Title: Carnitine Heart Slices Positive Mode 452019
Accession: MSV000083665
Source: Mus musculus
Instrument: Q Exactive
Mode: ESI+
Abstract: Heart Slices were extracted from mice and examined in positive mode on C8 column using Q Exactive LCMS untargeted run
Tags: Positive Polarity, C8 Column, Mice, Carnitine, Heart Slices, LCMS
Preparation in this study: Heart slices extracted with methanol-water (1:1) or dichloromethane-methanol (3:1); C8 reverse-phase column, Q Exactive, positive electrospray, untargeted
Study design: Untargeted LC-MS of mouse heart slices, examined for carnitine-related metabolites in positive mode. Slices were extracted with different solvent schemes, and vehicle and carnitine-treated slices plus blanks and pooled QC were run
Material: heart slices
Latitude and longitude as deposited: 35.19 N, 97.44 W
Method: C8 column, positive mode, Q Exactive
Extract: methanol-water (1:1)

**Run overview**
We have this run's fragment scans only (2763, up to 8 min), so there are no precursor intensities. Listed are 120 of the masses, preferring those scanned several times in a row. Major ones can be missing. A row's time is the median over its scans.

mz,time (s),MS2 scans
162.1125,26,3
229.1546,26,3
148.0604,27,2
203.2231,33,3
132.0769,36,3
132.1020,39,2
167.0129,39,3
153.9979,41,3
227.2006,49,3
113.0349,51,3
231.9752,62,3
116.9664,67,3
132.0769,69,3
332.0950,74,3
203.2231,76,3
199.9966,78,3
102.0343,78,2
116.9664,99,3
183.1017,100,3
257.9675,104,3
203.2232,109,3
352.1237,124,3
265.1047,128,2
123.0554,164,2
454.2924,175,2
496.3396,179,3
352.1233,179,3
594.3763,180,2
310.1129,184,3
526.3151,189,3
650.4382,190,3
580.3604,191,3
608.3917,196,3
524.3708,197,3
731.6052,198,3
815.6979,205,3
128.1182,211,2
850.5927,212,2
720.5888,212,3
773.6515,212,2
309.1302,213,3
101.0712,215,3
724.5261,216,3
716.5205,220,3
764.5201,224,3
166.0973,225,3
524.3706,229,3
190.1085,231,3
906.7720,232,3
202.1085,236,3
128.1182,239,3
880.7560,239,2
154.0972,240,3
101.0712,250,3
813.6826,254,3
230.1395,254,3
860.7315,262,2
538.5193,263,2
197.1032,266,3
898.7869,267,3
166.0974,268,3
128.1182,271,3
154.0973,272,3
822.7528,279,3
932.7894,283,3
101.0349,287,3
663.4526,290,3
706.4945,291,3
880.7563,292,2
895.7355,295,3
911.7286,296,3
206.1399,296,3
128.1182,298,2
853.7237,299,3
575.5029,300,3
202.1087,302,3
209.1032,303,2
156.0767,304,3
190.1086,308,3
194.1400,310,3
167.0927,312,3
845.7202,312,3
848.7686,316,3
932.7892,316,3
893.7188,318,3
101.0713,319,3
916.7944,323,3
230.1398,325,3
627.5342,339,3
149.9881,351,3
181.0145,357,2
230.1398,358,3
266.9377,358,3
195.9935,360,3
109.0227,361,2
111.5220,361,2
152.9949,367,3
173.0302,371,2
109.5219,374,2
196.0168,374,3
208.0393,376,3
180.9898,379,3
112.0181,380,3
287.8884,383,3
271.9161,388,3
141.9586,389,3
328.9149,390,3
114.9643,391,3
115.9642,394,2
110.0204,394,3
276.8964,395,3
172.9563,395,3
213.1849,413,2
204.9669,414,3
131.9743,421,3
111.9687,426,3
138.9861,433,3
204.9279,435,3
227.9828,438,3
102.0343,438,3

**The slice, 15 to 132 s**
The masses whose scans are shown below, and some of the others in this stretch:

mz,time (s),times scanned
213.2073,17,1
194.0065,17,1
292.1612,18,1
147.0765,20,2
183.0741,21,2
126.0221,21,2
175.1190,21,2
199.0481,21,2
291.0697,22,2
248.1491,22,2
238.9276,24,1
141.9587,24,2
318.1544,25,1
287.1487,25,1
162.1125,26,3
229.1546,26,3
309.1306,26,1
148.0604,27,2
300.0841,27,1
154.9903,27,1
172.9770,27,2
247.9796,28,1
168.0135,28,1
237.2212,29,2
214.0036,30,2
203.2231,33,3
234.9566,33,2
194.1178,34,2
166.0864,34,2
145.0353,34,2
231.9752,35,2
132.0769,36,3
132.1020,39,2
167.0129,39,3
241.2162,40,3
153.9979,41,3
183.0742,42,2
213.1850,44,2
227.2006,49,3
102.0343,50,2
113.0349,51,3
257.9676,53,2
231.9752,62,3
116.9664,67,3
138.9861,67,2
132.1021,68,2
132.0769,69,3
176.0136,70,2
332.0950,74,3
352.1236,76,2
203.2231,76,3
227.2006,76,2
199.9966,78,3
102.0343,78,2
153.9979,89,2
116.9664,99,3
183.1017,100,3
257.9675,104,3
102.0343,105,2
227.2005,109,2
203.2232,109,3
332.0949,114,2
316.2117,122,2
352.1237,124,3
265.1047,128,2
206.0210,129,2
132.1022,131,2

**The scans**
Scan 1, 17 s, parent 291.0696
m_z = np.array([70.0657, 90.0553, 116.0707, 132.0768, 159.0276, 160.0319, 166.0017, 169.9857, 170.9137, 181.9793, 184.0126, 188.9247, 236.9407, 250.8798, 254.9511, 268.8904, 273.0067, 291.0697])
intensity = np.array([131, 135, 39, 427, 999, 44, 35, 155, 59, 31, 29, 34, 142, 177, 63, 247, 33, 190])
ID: [M+Na]+ of C10H12N4O5, probably Inosine, O=c1nc[nH]c2c1ncn2C1OC(CO)C(O)C1O. Estimated probability 0.77.
Annotated peaks: 291.0697 C10H12N4NaO5+ precursor | 159.0276 C5H4N4NaO+ | 132.0768 C4H10N3O2+ | 90.0553 C3H8NO2+ | 70.0657 C4H8N+
Possible structures for C10H12N4O5 [M+Na]+ (probability): 0.77 Inosine, O=c1nc[nH]c2c1ncn2C1OC(CO)C(O)C1O | 0.23 other

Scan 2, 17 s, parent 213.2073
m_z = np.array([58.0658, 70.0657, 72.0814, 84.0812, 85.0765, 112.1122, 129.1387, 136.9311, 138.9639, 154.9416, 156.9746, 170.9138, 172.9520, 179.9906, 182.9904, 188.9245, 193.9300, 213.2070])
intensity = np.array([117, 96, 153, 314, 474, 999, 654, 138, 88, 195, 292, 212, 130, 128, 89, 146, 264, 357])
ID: The ion is C11H25N4+. This scan alone may not settle the call. Estimated probability 0.97.
Annotated peaks: 213.2070 C11H25N4+ precursor | 129.1387 C7H17N2+ (loss of C4H8N2) | 112.1122 C7H14N+ | 85.0765 C4H9N2+ | 84.0812 C5H10N+ | 72.0814 C4H10N+ | 70.0657 C4H8N+ | 58.0658 C3H8N+

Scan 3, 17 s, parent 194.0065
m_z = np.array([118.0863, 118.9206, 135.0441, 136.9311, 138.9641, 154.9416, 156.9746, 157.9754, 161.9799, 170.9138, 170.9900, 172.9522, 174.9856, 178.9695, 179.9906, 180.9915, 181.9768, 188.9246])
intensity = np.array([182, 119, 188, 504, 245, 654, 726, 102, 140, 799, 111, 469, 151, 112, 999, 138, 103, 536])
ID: Losses from the precursor: CH4O to 161.9799.

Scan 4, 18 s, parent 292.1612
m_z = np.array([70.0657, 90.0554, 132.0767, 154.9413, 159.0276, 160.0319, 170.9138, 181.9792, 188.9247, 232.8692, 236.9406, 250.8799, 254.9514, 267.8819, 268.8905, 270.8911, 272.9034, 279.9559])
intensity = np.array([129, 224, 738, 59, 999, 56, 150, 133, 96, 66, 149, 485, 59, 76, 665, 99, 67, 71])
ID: Small ions: 90.0554 C3H8NO2+, 70.0657 C4H8N+.

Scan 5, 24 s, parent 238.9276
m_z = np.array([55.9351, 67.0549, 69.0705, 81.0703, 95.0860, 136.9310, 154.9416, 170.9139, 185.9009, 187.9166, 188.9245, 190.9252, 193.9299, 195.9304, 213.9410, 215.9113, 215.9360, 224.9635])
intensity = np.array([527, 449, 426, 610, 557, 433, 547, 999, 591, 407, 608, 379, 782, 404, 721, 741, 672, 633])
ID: Reads as inorganic or metal-containing ion. Estimated probability 0.80.

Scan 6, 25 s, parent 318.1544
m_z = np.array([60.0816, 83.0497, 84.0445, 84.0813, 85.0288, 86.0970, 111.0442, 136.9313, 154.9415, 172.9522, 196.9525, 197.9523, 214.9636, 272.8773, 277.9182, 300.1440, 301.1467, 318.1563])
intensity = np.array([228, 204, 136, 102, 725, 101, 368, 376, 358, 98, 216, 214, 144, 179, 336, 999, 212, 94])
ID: Ion formula probably C14H24NO7+. Estimated probability 0.69.
Annotated peaks: 318.1563 C14H24NO7+ precursor | 300.1440 C14H22NO6+ (loss of H2O) | 111.0442 C6H7O2+ | 86.0970 C5H12N+ | 85.0288 C4H5O2+ | 84.0813 C5H10N+ | 84.0445 C4H6NO+ | 83.0497 C5H7O+ | 60.0816 C3H10N+

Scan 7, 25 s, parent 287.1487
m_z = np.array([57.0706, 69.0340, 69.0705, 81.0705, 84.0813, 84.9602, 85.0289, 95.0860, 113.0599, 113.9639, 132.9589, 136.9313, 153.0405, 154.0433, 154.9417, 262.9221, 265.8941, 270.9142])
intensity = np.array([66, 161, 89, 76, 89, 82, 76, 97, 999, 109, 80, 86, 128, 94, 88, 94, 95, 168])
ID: [M+H]+ of C14H22O6; best candidate, uncertain: C=C(C)C(=O)OCCOCCOCCOC(=O)C(=C)C. Estimated probability 0.54.
Annotated peaks: 153.0405 C4H9O6+ | 113.0599 C6H9O2+ | 95.0860 C7H11+ | 85.0289 C4H5O2+ | 81.0705 C6H9+ | 69.0705 C5H9+ | 69.0340 C4H5O+ | 57.0706 C4H9+
Possible structures for C14H22O6 [M+H]+ (probability): 0.54 C=C(C)C(=O)OCCOCCOCCOC(=O)C(=C)C | 0.03 CC=CC(=O)OCCOCCOCCOC(=O)C=CC | 0.43 other

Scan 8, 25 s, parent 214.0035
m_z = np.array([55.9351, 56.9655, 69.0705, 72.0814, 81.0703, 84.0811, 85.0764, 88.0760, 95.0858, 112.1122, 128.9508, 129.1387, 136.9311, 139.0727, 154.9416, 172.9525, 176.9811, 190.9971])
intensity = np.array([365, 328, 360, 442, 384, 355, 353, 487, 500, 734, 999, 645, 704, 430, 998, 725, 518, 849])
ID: Unassigned.

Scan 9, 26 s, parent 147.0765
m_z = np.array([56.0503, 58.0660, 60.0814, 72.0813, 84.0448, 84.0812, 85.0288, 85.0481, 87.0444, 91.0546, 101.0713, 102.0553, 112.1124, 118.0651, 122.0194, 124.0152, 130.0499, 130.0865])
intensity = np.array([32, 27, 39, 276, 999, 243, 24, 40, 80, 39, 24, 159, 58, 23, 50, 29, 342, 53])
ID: [M+H]+ of C5H10N2O3, probably Glutamine, NC(=O)CCC(N)C(=O)O. Estimated probability 0.90. Class: Carboxylic acids and derivatives.
Annotated peaks: 130.0499 C5H8NO3+ (loss of NH3) | 102.0553 C4H8NO2+ (loss of CH3NO) | 87.0444 C4H7O2+ (loss of CH4N2O) | 84.0448 C4H6NO+ (loss of CH5NO2) | 72.0813 C4H10N+ (loss of CHNO3)
Possible structures for C5H10N2O3 [M+H]+ (probability): 0.90 Glutamine, NC(=O)CCC(N)C(=O)O | 0.10 other

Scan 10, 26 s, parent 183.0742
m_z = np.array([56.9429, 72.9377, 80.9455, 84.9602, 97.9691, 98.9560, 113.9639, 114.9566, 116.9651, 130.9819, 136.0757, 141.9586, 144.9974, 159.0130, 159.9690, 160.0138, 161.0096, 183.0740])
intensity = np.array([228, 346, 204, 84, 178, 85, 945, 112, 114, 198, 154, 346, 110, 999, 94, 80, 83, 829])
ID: Reads as inorganic or metal-containing ion. Estimated probability 0.80.

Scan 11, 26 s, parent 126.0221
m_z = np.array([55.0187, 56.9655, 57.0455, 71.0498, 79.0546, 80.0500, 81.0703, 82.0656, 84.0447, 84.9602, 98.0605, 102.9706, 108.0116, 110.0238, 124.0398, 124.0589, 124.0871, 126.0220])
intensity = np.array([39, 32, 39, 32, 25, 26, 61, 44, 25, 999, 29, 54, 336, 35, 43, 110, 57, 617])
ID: The ion is C2H8NO3S+. Much of the strong signal is not assigned to this ion.

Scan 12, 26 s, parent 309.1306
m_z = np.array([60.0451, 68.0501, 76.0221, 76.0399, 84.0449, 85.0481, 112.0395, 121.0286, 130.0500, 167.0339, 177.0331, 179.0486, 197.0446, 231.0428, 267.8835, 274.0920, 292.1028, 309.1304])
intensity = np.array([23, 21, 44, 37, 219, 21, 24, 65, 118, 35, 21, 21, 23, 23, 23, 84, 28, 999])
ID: Ion formula probably C14H22NaO6+. Another ion of the same compound would help confirm this.

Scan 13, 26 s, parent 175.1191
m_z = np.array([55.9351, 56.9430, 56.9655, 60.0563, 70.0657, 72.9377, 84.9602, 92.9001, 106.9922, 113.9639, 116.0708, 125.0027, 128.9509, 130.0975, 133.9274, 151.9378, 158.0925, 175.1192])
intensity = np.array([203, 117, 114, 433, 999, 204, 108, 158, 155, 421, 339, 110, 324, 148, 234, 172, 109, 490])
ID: [M+H]+ of C6H14N4O2; best candidate, uncertain: Arginine, NC(N)=NCCCC(N)C(=O)O. Much of the strong signal is not assigned to this ion.

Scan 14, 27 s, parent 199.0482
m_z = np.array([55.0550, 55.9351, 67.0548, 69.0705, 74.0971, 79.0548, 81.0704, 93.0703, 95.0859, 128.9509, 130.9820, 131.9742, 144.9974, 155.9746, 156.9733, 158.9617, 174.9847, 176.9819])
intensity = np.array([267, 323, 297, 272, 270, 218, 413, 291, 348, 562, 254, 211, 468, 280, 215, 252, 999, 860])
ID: Small ions: 79.0548 C6H7+, 67.0548 C5H7+.

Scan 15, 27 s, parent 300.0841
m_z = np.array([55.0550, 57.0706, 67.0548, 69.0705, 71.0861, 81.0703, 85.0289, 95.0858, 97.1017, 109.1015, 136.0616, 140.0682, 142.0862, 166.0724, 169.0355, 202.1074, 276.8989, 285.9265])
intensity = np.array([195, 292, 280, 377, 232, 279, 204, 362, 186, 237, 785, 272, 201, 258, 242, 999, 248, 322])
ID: [M+H]+ of C9H18NO8P; best candidate, uncertain: Phosphopantothenic acid, CC(C)(COP(=O)(O)O)C(O)C(=O)NCCC(=O)O. This scan alone may not settle the call. Estimated probability 0.67.
Annotated peaks: 202.1074 C9H16NO4+ (loss of H3PO4) | 166.0724 C5H12NO5+ | 142.0862 C7H12NO2+ | 136.0616 C4H10NO4+ | 109.1015 C8H13+ | 97.1017 C7H13+ | 95.0858 C7H11+ | 85.0289 C4H5O2+ | 81.0703 C6H9+ | 71.0861 C5H11+ | 69.0705 C5H9+ | 67.0548 C5H7+ | 57.0706 C4H9+ | 55.0550 C4H7+
Possible structures for C9H18NO8P [M+H]+ (probability): 0.67 Phosphopantothenic acid, CC(C)(COP(=O)(O)O)C(O)C(=O)NCCC(=O)O | 0.03 CC(C)(CO)C(O)C(=O)NCCC(=O)OP(=O)(O)O | 0.30 other

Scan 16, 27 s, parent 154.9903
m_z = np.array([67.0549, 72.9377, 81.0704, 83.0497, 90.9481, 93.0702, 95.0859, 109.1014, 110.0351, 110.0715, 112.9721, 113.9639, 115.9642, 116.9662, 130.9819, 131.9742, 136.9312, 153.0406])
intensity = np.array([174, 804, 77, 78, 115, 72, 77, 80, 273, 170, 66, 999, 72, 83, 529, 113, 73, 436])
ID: Likely iron adduct ion: FeC4H7N2O+. This scan alone may not settle the call. Estimated probability 0.92.

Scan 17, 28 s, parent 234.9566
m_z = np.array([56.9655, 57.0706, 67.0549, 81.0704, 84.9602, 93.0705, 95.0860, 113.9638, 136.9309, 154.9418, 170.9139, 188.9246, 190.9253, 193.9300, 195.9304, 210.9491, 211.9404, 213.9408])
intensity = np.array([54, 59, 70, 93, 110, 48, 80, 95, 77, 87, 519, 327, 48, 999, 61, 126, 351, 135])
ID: Reads as inorganic or metal-containing ion. Estimated probability 0.80.

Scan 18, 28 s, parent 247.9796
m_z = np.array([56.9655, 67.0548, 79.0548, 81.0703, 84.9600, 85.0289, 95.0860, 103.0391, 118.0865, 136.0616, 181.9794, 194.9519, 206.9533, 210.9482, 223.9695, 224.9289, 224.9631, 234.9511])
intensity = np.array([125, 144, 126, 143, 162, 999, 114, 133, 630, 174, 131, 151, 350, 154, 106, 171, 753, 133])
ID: Unknown.

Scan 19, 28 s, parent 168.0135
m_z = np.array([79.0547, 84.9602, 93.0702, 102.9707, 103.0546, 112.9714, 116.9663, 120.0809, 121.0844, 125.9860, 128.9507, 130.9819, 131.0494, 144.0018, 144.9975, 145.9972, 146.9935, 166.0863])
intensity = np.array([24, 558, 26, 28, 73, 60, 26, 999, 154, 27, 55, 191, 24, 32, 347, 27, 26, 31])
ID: Reads as inorganic or metal-containing ion. This scan alone may not settle the call. Estimated probability 0.78.

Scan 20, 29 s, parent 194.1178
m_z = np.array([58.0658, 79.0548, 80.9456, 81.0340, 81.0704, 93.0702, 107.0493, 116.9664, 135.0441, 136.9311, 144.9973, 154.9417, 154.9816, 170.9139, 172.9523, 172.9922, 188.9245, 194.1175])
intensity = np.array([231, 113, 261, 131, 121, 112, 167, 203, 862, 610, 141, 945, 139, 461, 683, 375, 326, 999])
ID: Likely formula C11H15NO2 ([M+H]+, ion C11H16NO2+). Much of the strong signal is not assigned to this ion.

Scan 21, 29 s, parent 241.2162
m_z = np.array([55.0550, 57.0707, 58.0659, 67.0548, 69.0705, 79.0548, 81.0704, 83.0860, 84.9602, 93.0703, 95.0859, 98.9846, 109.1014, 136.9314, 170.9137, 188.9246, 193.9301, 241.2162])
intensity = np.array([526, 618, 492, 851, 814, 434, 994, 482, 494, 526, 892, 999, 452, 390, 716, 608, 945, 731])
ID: Small ions: 109.1014 C8H13+, 95.0859 C7H11+, 83.0860 C6H11+, 81.0704 C6H9+, 69.0705 C5H9+, 67.0548 C5H7+, 57.0707 C4H9+, 55.0550 C4H7+.

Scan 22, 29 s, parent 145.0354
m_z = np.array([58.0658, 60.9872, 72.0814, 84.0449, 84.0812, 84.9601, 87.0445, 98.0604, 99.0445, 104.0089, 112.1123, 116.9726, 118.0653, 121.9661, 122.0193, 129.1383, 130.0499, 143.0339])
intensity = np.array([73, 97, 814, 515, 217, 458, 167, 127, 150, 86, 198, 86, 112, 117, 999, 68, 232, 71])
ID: No annotation.

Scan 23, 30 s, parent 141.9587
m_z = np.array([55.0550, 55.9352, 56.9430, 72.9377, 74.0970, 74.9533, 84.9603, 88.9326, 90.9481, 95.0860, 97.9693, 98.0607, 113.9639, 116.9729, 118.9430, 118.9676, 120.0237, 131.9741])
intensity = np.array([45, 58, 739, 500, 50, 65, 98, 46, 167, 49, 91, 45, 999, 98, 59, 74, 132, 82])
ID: Likely iron adduct ion: FeC3H4NO2+. Estimated probability 0.97.

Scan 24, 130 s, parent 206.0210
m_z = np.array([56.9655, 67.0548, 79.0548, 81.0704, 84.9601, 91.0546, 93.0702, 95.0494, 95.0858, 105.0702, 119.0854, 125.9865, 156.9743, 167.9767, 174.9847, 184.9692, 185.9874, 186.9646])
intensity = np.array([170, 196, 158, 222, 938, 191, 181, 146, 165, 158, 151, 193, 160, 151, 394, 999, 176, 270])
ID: Likely formula C8H9NO3 ([M+K]+, ion C8H9KNO3+). Much of the strong signal is not assigned to this ion.

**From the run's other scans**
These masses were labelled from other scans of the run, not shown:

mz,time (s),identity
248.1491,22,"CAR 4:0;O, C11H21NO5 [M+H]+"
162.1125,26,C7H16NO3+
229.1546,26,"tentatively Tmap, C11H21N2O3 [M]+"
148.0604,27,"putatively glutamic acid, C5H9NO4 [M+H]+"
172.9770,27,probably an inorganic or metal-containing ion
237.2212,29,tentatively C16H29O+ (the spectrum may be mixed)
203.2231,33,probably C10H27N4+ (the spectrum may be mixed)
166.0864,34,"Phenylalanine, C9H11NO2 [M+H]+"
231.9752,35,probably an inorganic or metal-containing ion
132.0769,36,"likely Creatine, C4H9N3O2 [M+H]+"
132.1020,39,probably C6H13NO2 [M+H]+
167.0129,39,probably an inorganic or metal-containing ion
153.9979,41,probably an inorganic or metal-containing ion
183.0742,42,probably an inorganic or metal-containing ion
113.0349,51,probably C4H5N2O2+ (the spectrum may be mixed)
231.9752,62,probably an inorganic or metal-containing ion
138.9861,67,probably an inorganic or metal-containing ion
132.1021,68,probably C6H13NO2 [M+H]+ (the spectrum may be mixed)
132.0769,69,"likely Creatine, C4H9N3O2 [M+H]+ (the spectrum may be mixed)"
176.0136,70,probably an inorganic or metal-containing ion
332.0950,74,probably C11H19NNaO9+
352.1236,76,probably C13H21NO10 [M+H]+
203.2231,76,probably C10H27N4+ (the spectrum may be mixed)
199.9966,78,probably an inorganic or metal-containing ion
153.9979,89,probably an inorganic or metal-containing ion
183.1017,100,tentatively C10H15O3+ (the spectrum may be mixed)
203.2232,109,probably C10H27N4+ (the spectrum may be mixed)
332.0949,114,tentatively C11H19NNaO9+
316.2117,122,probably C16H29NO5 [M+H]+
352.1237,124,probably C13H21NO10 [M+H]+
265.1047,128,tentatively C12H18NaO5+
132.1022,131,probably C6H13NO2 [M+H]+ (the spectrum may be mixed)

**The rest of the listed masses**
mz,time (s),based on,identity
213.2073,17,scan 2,probably C11H25N4+
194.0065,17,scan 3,unlabelled
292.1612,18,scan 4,unlabelled
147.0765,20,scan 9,"likely Glutamine, C5H10N2O3 [M+H]+"
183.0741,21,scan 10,probably an inorganic or metal-containing ion
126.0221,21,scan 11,probably C2H8NO3S+ (the spectrum may be mixed)
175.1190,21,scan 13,"tentatively Arginine, C6H14N4O2 [M+H]+ (the spectrum may be mixed)"
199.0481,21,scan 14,unlabelled
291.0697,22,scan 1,"likely Inosine, C10H12N4O5 [M+Na]+"
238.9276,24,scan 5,probably an inorganic or metal-containing ion
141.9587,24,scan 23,probably an iron adduct ion
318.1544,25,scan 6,tentatively C14H24NO7+
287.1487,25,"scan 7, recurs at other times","tentatively C=C(C)C(=O)OCCOCCOCCOC(=O)C(=C)C, C14H22O6 [M+H]+, usually a lab contaminant (perhaps background, or a peak's tail)"
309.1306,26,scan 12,tentatively C14H22NaO6+
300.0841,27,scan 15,"tentatively Phosphopantothenic acid, C9H18NO8P [M+H]+"
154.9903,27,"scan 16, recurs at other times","probably an iron adduct ion (perhaps background, or a peak's tail)"
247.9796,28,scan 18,unlabelled
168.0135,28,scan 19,probably an inorganic or metal-containing ion
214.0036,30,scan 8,unlabelled
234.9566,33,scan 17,probably an inorganic or metal-containing ion
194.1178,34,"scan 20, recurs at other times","probably C11H15NO2 [M+H]+ (the spectrum may be mixed) (perhaps background, or a peak's tail)"
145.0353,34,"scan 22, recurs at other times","unlabelled (perhaps background, or a peak's tail)"
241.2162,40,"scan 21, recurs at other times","unlabelled (perhaps background, or a peak's tail)"
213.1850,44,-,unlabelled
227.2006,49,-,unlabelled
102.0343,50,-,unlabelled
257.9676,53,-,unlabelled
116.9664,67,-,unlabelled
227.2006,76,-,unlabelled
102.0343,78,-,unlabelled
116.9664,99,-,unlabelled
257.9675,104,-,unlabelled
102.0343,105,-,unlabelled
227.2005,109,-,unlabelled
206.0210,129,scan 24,probably C8H9NO3 [M+K]+ (the spectrum may be mixed)